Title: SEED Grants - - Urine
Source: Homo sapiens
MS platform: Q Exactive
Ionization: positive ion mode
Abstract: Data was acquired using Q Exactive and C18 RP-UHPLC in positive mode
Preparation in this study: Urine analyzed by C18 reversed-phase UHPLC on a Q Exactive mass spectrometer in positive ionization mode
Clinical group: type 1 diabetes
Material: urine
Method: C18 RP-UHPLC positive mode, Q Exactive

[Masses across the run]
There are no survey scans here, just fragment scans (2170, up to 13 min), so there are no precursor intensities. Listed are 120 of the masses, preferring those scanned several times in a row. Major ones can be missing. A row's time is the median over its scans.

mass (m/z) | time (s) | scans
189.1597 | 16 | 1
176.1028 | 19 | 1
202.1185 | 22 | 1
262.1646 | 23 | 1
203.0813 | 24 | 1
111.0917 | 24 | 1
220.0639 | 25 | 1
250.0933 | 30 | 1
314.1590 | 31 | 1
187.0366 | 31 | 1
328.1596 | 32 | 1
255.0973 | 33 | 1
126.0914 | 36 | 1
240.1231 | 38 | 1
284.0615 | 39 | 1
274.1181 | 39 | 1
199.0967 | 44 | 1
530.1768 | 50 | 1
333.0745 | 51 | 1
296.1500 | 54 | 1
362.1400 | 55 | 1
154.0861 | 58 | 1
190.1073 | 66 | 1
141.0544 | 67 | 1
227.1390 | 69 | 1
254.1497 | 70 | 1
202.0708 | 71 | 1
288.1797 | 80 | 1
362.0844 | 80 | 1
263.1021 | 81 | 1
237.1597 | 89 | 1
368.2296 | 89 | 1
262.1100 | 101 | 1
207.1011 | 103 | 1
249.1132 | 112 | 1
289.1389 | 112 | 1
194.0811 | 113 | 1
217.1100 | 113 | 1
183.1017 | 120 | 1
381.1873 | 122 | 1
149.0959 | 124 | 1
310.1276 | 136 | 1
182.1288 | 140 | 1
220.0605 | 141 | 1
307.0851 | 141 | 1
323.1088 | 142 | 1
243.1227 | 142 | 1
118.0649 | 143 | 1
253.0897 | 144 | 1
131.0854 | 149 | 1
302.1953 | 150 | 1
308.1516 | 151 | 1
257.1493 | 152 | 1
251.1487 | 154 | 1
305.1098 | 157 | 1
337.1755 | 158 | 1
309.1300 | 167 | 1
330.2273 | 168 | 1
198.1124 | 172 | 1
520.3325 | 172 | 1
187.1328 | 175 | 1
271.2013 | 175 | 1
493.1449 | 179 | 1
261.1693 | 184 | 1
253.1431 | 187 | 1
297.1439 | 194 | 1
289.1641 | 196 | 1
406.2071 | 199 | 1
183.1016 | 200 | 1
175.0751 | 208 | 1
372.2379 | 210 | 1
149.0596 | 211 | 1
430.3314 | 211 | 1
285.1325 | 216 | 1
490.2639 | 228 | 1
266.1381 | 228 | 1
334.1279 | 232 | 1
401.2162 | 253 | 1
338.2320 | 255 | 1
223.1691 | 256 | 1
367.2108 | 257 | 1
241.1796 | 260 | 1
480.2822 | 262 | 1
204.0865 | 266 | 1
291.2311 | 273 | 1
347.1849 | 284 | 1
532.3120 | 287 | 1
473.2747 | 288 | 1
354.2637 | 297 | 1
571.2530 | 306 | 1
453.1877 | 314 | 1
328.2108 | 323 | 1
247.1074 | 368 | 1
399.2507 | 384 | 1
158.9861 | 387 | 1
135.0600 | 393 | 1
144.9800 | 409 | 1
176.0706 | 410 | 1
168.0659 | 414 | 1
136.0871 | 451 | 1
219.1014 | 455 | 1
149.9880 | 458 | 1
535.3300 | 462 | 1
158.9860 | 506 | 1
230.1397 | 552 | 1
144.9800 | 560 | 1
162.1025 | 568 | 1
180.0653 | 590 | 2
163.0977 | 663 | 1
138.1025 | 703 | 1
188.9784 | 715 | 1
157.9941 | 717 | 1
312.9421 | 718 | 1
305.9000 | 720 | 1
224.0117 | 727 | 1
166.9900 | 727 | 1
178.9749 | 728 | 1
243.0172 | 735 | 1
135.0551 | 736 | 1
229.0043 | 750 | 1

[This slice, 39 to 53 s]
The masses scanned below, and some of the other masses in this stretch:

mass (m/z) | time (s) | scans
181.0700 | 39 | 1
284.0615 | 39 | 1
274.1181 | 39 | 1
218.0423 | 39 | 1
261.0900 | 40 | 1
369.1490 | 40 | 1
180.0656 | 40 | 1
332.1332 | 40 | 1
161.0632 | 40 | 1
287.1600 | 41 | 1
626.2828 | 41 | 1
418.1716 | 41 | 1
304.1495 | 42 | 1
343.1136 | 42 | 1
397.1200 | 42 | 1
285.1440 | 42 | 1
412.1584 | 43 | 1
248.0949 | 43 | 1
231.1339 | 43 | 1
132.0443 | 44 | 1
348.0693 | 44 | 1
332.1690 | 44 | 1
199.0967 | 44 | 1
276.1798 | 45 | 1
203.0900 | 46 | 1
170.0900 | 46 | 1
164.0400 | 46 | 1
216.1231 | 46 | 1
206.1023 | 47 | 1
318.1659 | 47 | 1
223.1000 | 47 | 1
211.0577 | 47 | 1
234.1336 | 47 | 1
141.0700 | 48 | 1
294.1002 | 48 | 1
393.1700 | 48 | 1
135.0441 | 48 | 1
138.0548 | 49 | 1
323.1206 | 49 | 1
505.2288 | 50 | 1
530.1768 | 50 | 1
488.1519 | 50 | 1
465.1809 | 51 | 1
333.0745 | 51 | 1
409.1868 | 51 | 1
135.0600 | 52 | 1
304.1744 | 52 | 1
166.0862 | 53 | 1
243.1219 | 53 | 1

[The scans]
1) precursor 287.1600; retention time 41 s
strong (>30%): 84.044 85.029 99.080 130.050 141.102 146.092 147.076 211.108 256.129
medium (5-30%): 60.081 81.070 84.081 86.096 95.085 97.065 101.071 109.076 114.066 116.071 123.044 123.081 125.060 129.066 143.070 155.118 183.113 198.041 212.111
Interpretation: Ion C13H23N2O5+, likely [M+H]+ of C13H22N2O5; structure open. Likely class: Carboxylic acids and derivatives.
Peak assignments:
- 60.081 C3H10N+
- 81.070 C6H9+
- 84.044 C4H6NO+
- 84.081 C5H10N+
- 85.029 C4H5O2+
- 86.096 C5H12N+
- 95.085 C7H11+ loss of C6H12N2O5
- 97.065 C6H9O+ loss of C7H14N2O4
- 99.080 C6H11O+ loss of C7H12N2O4
- 101.071 C4H9N2O+ loss of C9H14O4
- 109.076 C6H9N2+ loss of C7H14O5
- 116.071 C5H10NO2+ loss of C8H13NO3
- 123.044 C7H7O2+ loss of C6H16N2O3
- 123.081 C8H11O+ loss of C5H12N2O4
- 125.060 C7H9O2+ loss of C6H14N2O3
- 129.066 C5H9N2O2+ loss of C8H14O3
- 130.050 C5H8NO3+ loss of C8H15NO2
- 141.102 C7H13N2O+ loss of C6H10O4
- 143.070 C7H11O3+ loss of C6H12N2O2
- 147.076 C5H11N2O3+ loss of C8H12O2
- 155.118 C8H15N2O+ loss of C5H8O4
- 183.113 C9H15N2O2+ loss of C4H8O3
- 211.108 C10H15N2O3+ loss of C3H8O2

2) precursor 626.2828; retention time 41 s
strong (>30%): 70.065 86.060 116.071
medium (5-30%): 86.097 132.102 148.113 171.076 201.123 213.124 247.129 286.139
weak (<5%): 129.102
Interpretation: Low-mass fragments fit 171.076 C7H11N2O3+, 148.113 C10H14N+, 132.102 C6H14NO2+, 116.071 C5H10NO2+, 86.097 C5H12N+, 86.060 C4H8NO+, 70.065 C4H8N+. Commonly read as 70.065 (proline immonium), though other structures fit.

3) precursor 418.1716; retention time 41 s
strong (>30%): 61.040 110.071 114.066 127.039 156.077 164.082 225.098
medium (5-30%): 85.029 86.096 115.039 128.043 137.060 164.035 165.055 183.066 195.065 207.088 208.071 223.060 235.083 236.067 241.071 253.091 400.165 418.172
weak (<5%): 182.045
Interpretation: Ion C19H24N5O6+, likely [M+H]+ of C19H23N5O6; structure open. Likely class: Polypeptides.
Peak assignments:
- 85.029 C4H5O2+
- 86.096 C5H12N+
- 110.071 C5H8N3+
- 114.066 C4H8N3O+
- 115.039 C5H7O3+
- 127.039 C6H7O3+
- 137.060 C8H9O2+
- 156.077 C6H10N3O2+
- 164.035 C8H6NO3+
- 164.082 C8H10N3O+
- 165.055 C9H9O3+
- 182.045 C8H8NO4+
- 195.065 C10H11O4+
- 207.088 C9H11N4O2+
- 208.071 C9H10N3O3+
- 223.060 C11H11O5+ loss of C8H13N5O
- 225.098 C9H13N4O3+ loss of C10H11NO3
- 235.083 C10H11N4O3+ loss of C9H13NO3
- 236.067 C10H10N3O4+ loss of C9H14N2O2
- 418.172 C19H24N5O6+ precursor
Structure candidates for C19H23N5O6 [M+H]+, most likely first:
- NC(CC(=O)O)C(=O)NC(Cc1cnc[nH]1)C(=O)NC(Cc1ccccc1)C(=O)O 0.43
- NC(CC(=O)O)C(=O)NC(Cc1ccccc1)C(=O)NC(Cc1cnc[nH]1)C(=O)O 0.03
- not listed 0.54

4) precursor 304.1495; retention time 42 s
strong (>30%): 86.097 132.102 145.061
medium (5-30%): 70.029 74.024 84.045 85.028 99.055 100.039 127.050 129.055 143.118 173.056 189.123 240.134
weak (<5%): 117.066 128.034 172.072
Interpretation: Ion C12H22N3O6+, likely [M+H]+ of C12H21N3O6; structure open. Likely class: Polypeptides.
Peak assignments:
- 70.029 C3H4NO+
- 74.024 C2H4NO2+
- 84.045 C4H6NO+
- 85.028 C4H5O2+
- 86.097 C5H12N+
- 99.055 C4H7N2O+
- 100.039 C4H6NO2+
- 117.066 C4H9N2O2+ loss of C8H13NO4
- 127.050 C5H7N2O2+ loss of C7H15NO4
- 128.034 C5H6NO3+ loss of C7H16N2O3
- 129.055 C6H9O3+ loss of C6H13N3O3
- 132.102 C6H14NO2+ loss of C6H8N2O4
- 143.118 C7H15N2O+ loss of C5H7NO5
- 145.061 C5H9N2O3+ loss of C7H13NO3
- 172.072 C6H10N3O3+ loss of C6H12O3
- 173.056 C6H9N2O4+ loss of C6H13NO2
- 189.123 C8H17N2O3+ loss of C4H5NO3
- 240.134 C11H18N3O3+ loss of CH2O2 + H2O
Structure candidates for C12H21N3O6 [M+H]+, most likely first:
- Asp-Gly-Leu, CC(C)CC(NC(=O)CNC(=O)C(N)CC(=O)O)C(=O)O 0.16
- Asp-Gly-Ile, CCC(C)C(NC(=O)CNC(=O)C(N)CC(=O)O)C(=O)O 0.09
- not listed 0.75

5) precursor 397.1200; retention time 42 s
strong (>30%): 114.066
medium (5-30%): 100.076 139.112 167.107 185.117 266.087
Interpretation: Low-mass fragments fit 139.112 C9H15O+, 100.076 C5H10NO+.

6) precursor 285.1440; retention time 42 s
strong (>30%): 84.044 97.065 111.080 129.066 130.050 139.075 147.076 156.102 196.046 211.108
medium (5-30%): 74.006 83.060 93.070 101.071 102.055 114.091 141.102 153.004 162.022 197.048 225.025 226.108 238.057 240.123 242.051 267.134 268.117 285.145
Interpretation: Best ion formula, uncertain: C13H21N2O5+.
Peak assignments:
- 83.060 C4H7N2+
- 84.044 C4H6NO+
- 93.070 C7H9+ loss of C6H12N2O5
- 97.065 C6H9O+ loss of C7H12N2O4
- 101.071 C4H9N2O+ loss of C9H12O4
- 102.055 C4H8NO2+ loss of C9H13NO3
- 111.080 C7H11O+ loss of C6H10N2O4
- 114.091 C6H12NO+ loss of C7H9NO4
- 129.066 C5H9N2O2+ loss of C8H12O3
- 130.050 C5H8NO3+ loss of C8H13NO2
- 139.075 C8H11O2+ loss of C5H10N2O3
- 141.102 C7H13N2O+ loss of C6H8O4
- 147.076 C5H11N2O3+ loss of C8H10O2
- 156.102 C8H14NO2+ loss of C5H7NO3
- 211.108 C10H15N2O3+ loss of C3H6O2
- 226.108 C11H16NO4+ loss of C2H5NO
- 240.123 C12H18NO4+ loss of CH3NO
- 267.134 C13H19N2O4+ loss of H2O
- 268.117 C13H18NO5+ loss of NH3
- 285.145 C13H21N2O5+ precursor

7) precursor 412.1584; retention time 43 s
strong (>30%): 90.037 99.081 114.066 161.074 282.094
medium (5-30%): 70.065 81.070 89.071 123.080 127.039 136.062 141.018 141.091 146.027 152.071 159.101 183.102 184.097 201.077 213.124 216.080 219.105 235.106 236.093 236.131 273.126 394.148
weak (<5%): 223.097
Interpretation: Neutral losses: H2O to 394.148. Low-mass fragments fit 152.071 C8H10NO2+, 141.091 C8H13O2+, 99.081 C6H11O+, 89.071 C3H9N2O+, 81.070 C6H9+, 70.065 C4H8N+.

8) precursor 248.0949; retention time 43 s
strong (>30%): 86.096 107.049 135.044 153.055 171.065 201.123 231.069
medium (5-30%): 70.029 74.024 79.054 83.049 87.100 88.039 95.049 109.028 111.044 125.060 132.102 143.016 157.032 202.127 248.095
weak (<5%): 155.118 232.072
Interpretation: The ion is C10H18NO4S+.
Peak assignments:
- 79.054 C6H7+ loss of C4H11NO4S
- 83.049 C5H7O+ loss of C5H11NO3S
- 95.049 C6H7O+ loss of C4H11NO3S
- 107.049 C7H7O+
- 109.028 C6H5O2+
- 111.044 C6H7O2+ loss of C4H11NO2S
- 125.060 C7H9O2+ loss of C3H9NO2S
- 135.044 C8H7O2+
- 143.016 C6H7O2S+ loss of C4H11NO2
- 153.055 C8H9O3+
- 157.032 C7H9O2S+ loss of C3H9NO2
- 171.065 C8H11O4+ loss of C2H7NS
- 231.069 C10H15O4S+ loss of NH3
- 248.095 C10H18NO4S+ precursor

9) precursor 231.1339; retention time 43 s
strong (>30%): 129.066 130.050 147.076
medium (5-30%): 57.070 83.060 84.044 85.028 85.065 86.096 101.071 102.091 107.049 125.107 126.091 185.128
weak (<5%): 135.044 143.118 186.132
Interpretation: Ion C10H19N2O4+, likely [M+H]+ of C10H18N2O4; structure open. Likely class: Carboxylic acids and derivatives.
Peak assignments:
- 57.070 C4H9+ loss of C6H10N2O4
- 83.060 C4H7N2+ loss of C6H12O4
- 84.044 C4H6NO+ loss of C6H13NO3
- 85.028 C4H5O2+ loss of C6H14N2O2
- 85.065 C5H9O+ loss of C5H10N2O3
- 86.096 C5H12N+ loss of C5H7NO4
- 101.071 C4H9N2O+ loss of C6H10O3
- 102.091 C5H12NO+ loss of C5H7NO3
- 107.049 C7H7O+
- 125.107 C7H13N2+ loss of C3H6O4
- 126.091 C7H12NO+ loss of C3H7NO3
- 129.066 C5H9N2O2+ loss of C5H10O2
- 130.050 C5H8NO3+ loss of C5H11NO
- 135.044 C8H7O2+
- 143.118 C7H15N2O+ loss of C3H4O3
- 147.076 C5H11N2O3+ loss of C5H8O
- 185.128 C9H17N2O2+ loss of CH2O2
Structure candidates for C10H18N2O4 [M+H]+, most likely first:
- valerylglutamine, CCCCC(=O)NC(CCC(N)=O)C(=O)O 0.21
- isovalerylglutamine, CC(C)CC(=O)NC(CCC(N)=O)C(=O)O 0.06
- not listed 0.73

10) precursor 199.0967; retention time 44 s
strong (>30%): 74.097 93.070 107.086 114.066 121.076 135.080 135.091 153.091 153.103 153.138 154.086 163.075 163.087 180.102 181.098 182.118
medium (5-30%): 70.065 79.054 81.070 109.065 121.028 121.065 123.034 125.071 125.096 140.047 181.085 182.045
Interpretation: Neutral losses: 2 H2O to 163.075, CH2O2 to 153.091, CH2O2 + H2O to 135.080, C2H2O3 to 125.096. Low-mass fragments fit 153.103 C8H13N2O+, 135.091 C8H11N2+, 121.076 C7H9N2+, 109.065 C7H9O+, 107.086 C8H11+, 93.070 C7H9+, 81.070 C6H9+, 79.054 C6H7+, 70.065 C4H8N+. Commonly read as 70.065 (proline immonium), though other structures fit.

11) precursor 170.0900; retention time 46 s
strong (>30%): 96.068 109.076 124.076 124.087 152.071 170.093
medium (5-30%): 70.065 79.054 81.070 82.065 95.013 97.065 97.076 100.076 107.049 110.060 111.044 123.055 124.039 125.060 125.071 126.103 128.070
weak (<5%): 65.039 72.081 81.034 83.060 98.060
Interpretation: Ion C7H12N3O2+, likely [M+H]+ of C7H11N3O2; structure open.
Peak assignments:
- 65.039 C5H5+ loss of C2H7N3O2
- 70.065 C4H8N+ loss of C3H4N2O2
- 72.081 C4H10N+ loss of C3H2N2O2
- 79.054 C6H7+ loss of CH5N3O2
- 81.034 C5H5O+ loss of C2H7N3O
- 81.070 C6H9+ loss of CH3N3O2
- 82.065 C5H8N+ loss of C2H4N2O2
- 83.060 C4H7N2+ loss of C3H5NO2
- 95.013 C5H3O2+ loss of C2H9N3
- 97.065 C6H9O+ loss of CH3N3O
- 97.076 C5H9N2+ loss of C2H3NO2
- 98.060 C5H8NO+ loss of C2H4N2O
- 100.076 C5H10NO+ loss of C2H2N2O
- 109.076 C6H9N2+ loss of CH3NO2
- 110.060 C6H8NO+ loss of CH4N2O
- 111.044 C6H7O2+ loss of CH5N3
- 123.055 C6H7N2O+ loss of CH5NO
- 124.039 C6H6NO2+ loss of CH6N2
- 124.087 C6H10N3+ loss of CH2O2
- 125.071 C6H9N2O+ loss of CH3NO
- 126.103 C6H12N3+ loss of CO2
- 128.070 C6H10NO2+ loss of CH2N2
- 170.093 C7H12N3O2+ precursor
Structure candidates for C7H11N3O2 [M+H]+, most likely first:
- 1-Methyl-L-histidine, Cn1cnc(CC(N)C(=O)O)c1 0.09
- 3-methylhistidine, Cn1cncc1CC(N)C(=O)O 0.03
- not listed 0.88

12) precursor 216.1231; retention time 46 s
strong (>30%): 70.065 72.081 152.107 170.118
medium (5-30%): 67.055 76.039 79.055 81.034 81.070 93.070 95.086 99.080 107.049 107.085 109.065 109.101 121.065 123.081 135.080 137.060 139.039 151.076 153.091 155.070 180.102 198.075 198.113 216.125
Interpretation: Ion C10H18NO4+, likely [M+H]+ of C10H17NO4; structure open.
Peak assignments:
- 67.055 C5H7+ loss of C5H11NO4
- 70.065 C4H8N+ loss of C6H10O4
- 72.081 C4H10N+ loss of C6H8O4
- 76.039 C2H6NO2+ loss of C8H12O2
- 79.055 C6H7+ loss of C4H11NO4
- 81.034 C5H5O+ loss of C5H13NO3
- 81.070 C6H9+ loss of C4H9NO4
- 93.070 C7H9+ loss of C3H9NO4
- 95.086 C7H11+ loss of C3H7NO4
- 99.080 C6H11O+ loss of C4H7NO3
- 107.049 C7H7O+
- 107.085 C8H11+ loss of C2H7NO4
- 109.065 C7H9O+ loss of C3H9NO3
- 109.101 C8H13+ loss of C2H5NO4
- 121.065 C8H9O+
- 123.081 C8H11O+ loss of C2H7NO3
- 135.080 C9H11O+
- 137.060 C8H9O2+
- 139.039 C7H7O3+
- 151.076 C9H11O2+
- 152.107 C9H14NO+ loss of CH2O2 + H2O
- 153.091 C9H13O2+ loss of CH5NO2
- 155.070 C8H11O3+ loss of C2H7NO
- 170.118 C9H16NO2+ loss of CH2O2
- 180.102 C10H14NO2+ loss of 2 H2O
- 198.113 C10H16NO3+ loss of H2O
- 216.125 C10H18NO4+ precursor

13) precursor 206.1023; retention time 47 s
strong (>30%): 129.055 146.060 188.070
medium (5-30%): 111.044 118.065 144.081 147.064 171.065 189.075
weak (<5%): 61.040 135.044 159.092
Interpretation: Ion C8H16NO5+, likely [M+NH4]+ of C8H12O5; structure open.
Peak assignments:
- 111.044 C6H7O2+
- 129.055 C6H9O3+ loss of C2H7NO2
- 135.044 C8H7O2+
- 171.065 C8H11O4+ loss of H2O + NH3
Structure candidates for C8H12O5 [M+NH4]+, most likely first:
- 2-[(2S,5R)-5-(carboxymethyl)oxolan-2-yl]acetic acid, O=C(O)CC1CCC(CC(=O)O)O1 0.28
- not listed 0.72

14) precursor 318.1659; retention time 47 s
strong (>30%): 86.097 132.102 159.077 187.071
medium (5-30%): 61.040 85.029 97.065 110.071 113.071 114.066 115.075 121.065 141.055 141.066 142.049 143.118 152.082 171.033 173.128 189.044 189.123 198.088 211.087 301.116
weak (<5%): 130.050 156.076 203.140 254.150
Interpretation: Ion C13H24N3O6+, likely [M+H]+ of C13H23N3O6; structure open.
Peak assignments:
- 85.029 C4H5O2+
- 86.097 C5H12N+
- 97.065 C6H9O+
- 110.071 C5H8N3+
- 113.071 C5H9N2O+
- 114.066 C4H8N3O+
- 115.075 C6H11O2+
- 121.065 C8H9O+ loss of C5H15N3O5
- 130.050 C5H8NO3+ loss of C8H16N2O3
- 132.102 C6H14NO2+ loss of C7H10N2O4
- 141.055 C7H9O3+ loss of C6H15N3O3
- 141.066 C6H9N2O2+ loss of C7H15NO4
- 142.049 C6H8NO3+ loss of C7H16N2O3
- 143.118 C7H15N2O+ loss of C6H9NO5
- 152.082 C7H10N3O+ loss of C6H14O5
- 156.076 C6H10N3O2+ loss of C7H14O4
- 159.077 C6H11N2O3+ loss of C7H13NO3
- 173.128 C8H17N2O2+ loss of C5H7NO4
- 187.071 C7H11N2O4+ loss of C6H13NO2
- 189.123 C8H17N2O3+ loss of C5H7NO3
- 198.088 C8H12N3O3+ loss of C5H12O3
- 203.140 C9H19N2O3+ loss of C4H5NO3
- 254.150 C12H20N3O3+ loss of CH2O2 + H2O

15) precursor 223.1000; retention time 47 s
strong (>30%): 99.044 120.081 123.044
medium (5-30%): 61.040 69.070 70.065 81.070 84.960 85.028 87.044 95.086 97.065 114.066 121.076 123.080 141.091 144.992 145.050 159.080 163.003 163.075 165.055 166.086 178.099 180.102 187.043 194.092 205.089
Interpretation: Neutral losses: H2O to 205.089. Low-mass fragments fit 121.076 C7H9N2+, 120.081 C8H10N+, 95.086 C7H11+, 87.044 C4H7O2+, 81.070 C6H9+, 70.065 C4H8N+, 69.070 C5H9+. Commonly read as 120.081 (phenylalanine immonium), though other structures fit.

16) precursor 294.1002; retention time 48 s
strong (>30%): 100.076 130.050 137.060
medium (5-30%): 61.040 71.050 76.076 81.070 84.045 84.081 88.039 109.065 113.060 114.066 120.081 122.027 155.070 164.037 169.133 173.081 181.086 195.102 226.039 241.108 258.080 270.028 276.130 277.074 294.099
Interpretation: Ion C11H20NO6S+, likely [M+H]+ of C11H19NO6S; structure open. Likely class: Carboxylic acids and derivatives. A better scan would help confirm this.
Peak assignments:
- 71.050 C4H7O+
- 76.076 C3H10NO+
- 81.070 C6H9+
- 84.045 C4H6NO+
- 84.081 C5H10N+
- 88.039 C3H6NO2+
- 100.076 C5H10NO+ loss of C6H10O5S
- 109.065 C7H9O+ loss of C4H11NO5S
- 113.060 C6H9O2+ loss of C5H11NO4S
- 120.081 C8H10N+
- 122.027 C3H8NO2S+ loss of C8H12O4
- 130.050 C5H8NO3+ loss of C6H12O3S
- 137.060 C8H9O2+
- 155.070 C8H11O3+ loss of C3H9NO3S
- 164.037 C5H10NO3S+ loss of C6H10O3
- 173.081 C8H13O4+ loss of C3H7NO2S
- 181.086 C10H13O3+
- 195.102 C11H15O3+
- 226.039 C6H12NO6S+ loss of C5H8
- 258.080 C11H16NO4S+ loss of 2 H2O
- 277.074 C11H17O6S+ loss of NH3
- 294.099 C11H20NO6S+ precursor

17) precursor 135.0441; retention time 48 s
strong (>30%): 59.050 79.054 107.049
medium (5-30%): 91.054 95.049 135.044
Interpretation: The ion is C8H7O2+.
Peak assignments:
- 79.054 C6H7+ loss of C2O2
- 91.054 C7H7+ loss of CO2
- 107.049 C7H7O+ loss of CO
- 135.044 C8H7O2+ precursor

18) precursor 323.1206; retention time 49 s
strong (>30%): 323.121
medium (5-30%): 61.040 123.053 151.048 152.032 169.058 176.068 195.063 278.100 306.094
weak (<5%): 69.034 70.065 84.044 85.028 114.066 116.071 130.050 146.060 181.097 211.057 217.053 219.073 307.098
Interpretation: Ion C13H20N2NaO6+, likely [M+Na]+ of C13H20N2O6; structure open. Likely class: Carboxylic acids and derivatives.
Peak assignments:
- 69.034 C4H5O+
- 70.065 C4H8N+
- 84.044 C4H6NO+
- 85.028 C4H5O2+
- 116.071 C5H10NO2+
- 123.053 C4H8N2NaO+
- 130.050 C5H8NO3+ loss of C8H12NNaO3
- 146.060 C9H8NO+
- 151.048 C5H8N2NaO2+ loss of C8H12O4
- 152.032 C5H7NNaO3+ loss of C8H13NO3
- 169.058 C5H10N2NaO3+ loss of C8H10O3
- 176.068 C8H11NNaO2+ loss of C5H9NO4
- 181.097 C9H13N2O2+ loss of C4H7NaO4
- 195.063 C8H12NaO4+ loss of C5H8N2O2
- 211.057 C8H12NaO5+ loss of C5H8N2O
- 219.073 C9H12N2NaO3+ loss of C4H8O3
- 278.100 C12H17NNaO5+ loss of CH3NO
- 306.094 C13H17NNaO6+ loss of NH3
- 323.121 C13H20N2NaO6+ precursor

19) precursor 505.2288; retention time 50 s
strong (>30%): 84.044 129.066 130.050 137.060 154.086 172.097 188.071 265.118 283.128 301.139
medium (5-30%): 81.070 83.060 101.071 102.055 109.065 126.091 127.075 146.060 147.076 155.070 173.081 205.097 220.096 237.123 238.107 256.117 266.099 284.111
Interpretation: Ion C24H33N4O8+, likely [M+H]+ of C24H32N4O8; structure open. Likely class: Carboxylic acids and derivatives.
Peak assignments:
- 81.070 C6H9+
- 83.060 C4H7N2+
- 84.044 C4H6NO+
- 101.071 C4H9N2O+
- 102.055 C4H8NO2+
- 109.065 C7H9O+
- 126.091 C7H12NO+
- 127.075 C7H11O2+
- 129.066 C5H9N2O2+
- 130.050 C5H8NO3+
- 137.060 C8H9O2+
- 146.060 C9H8NO+
- 147.076 C5H11N2O3+
- 154.086 C8H12NO2+
- 155.070 C8H11O3+
- 172.097 C8H14NO3+
- 173.081 C8H13O4+
- 188.071 C11H10NO2+
- 205.097 C11H13N2O2+
- 220.096 C12H14NO3+
- 237.123 C12H17N2O3+
- 238.107 C12H16NO4+
- 256.117 C12H18NO5+
- 265.118 C13H17N2O4+
- 283.128 C13H19N2O5+
- 284.111 C11H16N4O5+•
- 301.139 C13H21N2O6+

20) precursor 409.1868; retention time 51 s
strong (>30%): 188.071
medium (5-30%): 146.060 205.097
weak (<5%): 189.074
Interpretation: The ion is C22H25N4O4+. Likely class: Indoles and derivatives.
Peak assignments:
- 146.060 C9H8NO+
- 188.071 C11H10NO2+
- 205.097 C11H13N2O2+

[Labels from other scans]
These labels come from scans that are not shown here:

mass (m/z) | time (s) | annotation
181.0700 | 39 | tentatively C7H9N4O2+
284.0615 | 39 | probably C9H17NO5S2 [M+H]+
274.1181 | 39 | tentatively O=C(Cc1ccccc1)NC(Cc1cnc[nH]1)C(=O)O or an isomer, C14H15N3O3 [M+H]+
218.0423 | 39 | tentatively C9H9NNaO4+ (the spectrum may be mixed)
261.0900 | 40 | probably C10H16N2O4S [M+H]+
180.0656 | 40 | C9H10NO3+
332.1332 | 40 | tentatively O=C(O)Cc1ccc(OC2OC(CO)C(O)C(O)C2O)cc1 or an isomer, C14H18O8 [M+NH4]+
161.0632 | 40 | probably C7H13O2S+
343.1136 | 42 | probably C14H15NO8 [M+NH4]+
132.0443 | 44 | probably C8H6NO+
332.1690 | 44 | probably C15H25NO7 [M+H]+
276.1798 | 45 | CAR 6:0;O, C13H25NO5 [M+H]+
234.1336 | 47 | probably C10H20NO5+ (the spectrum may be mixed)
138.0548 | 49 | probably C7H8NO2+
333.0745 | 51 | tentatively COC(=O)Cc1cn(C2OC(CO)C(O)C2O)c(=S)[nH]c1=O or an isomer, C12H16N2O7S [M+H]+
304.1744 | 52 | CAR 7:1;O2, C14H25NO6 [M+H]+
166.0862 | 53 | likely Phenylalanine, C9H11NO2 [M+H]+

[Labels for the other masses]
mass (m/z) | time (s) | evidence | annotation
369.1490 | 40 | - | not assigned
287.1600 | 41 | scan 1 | probably C13H22N2O5 [M+H]+
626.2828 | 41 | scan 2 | not assigned
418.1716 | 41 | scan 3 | probably C19H23N5O6 [M+H]+
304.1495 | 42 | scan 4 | probably C12H21N3O6 [M+H]+
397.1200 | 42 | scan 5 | not assigned
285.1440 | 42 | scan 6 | tentatively C13H21N2O5+
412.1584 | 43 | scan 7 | not assigned
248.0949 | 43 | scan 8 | C10H18NO4S+
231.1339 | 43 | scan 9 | probably C10H18N2O4 [M+H]+
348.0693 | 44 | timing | probably [M+Na]+ of the molecule that gives 343.1136 (C14H15NO8)
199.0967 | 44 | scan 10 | not assigned
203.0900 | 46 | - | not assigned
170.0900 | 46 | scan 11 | probably C7H11N3O2 [M+H]+
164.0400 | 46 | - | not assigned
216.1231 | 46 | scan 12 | probably C10H17NO4 [M+H]+
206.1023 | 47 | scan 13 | probably C8H12O5 [M+NH4]+
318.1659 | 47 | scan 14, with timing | probably [M+NH4]+ of the molecule that gives 323.1206 (C13H20N2O6)
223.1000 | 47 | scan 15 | not assigned
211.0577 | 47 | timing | probably [M+Na]+ of the molecule that gives 206.1023 (C8H12O5)
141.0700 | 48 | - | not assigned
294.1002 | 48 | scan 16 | probably C11H19NO6S [M+H]+
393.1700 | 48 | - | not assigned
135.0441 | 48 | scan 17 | C8H7O2+
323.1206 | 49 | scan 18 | probably C13H20N2O6 [M+Na]+
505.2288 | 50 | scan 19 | probably C24H32N4O8 [M+H]+
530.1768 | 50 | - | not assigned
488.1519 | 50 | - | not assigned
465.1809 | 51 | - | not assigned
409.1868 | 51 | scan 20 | C22H25N4O4+
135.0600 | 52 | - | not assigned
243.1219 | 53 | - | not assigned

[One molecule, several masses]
- At 42 s, 2 masses probably come from one molecule, C14H15NO8: 343.1136 [M+NH4]+ and 348.0693 [M+Na]+.
- At 47 s, 2 masses probably come from one molecule, C8H12O5: 206.1023 [M+NH4]+ and 211.0577 [M+Na]+.
- At 49 s, 2 masses probably come from one molecule, C13H20N2O6: 323.1206 [M+Na]+ and 318.1659 [M+NH4]+.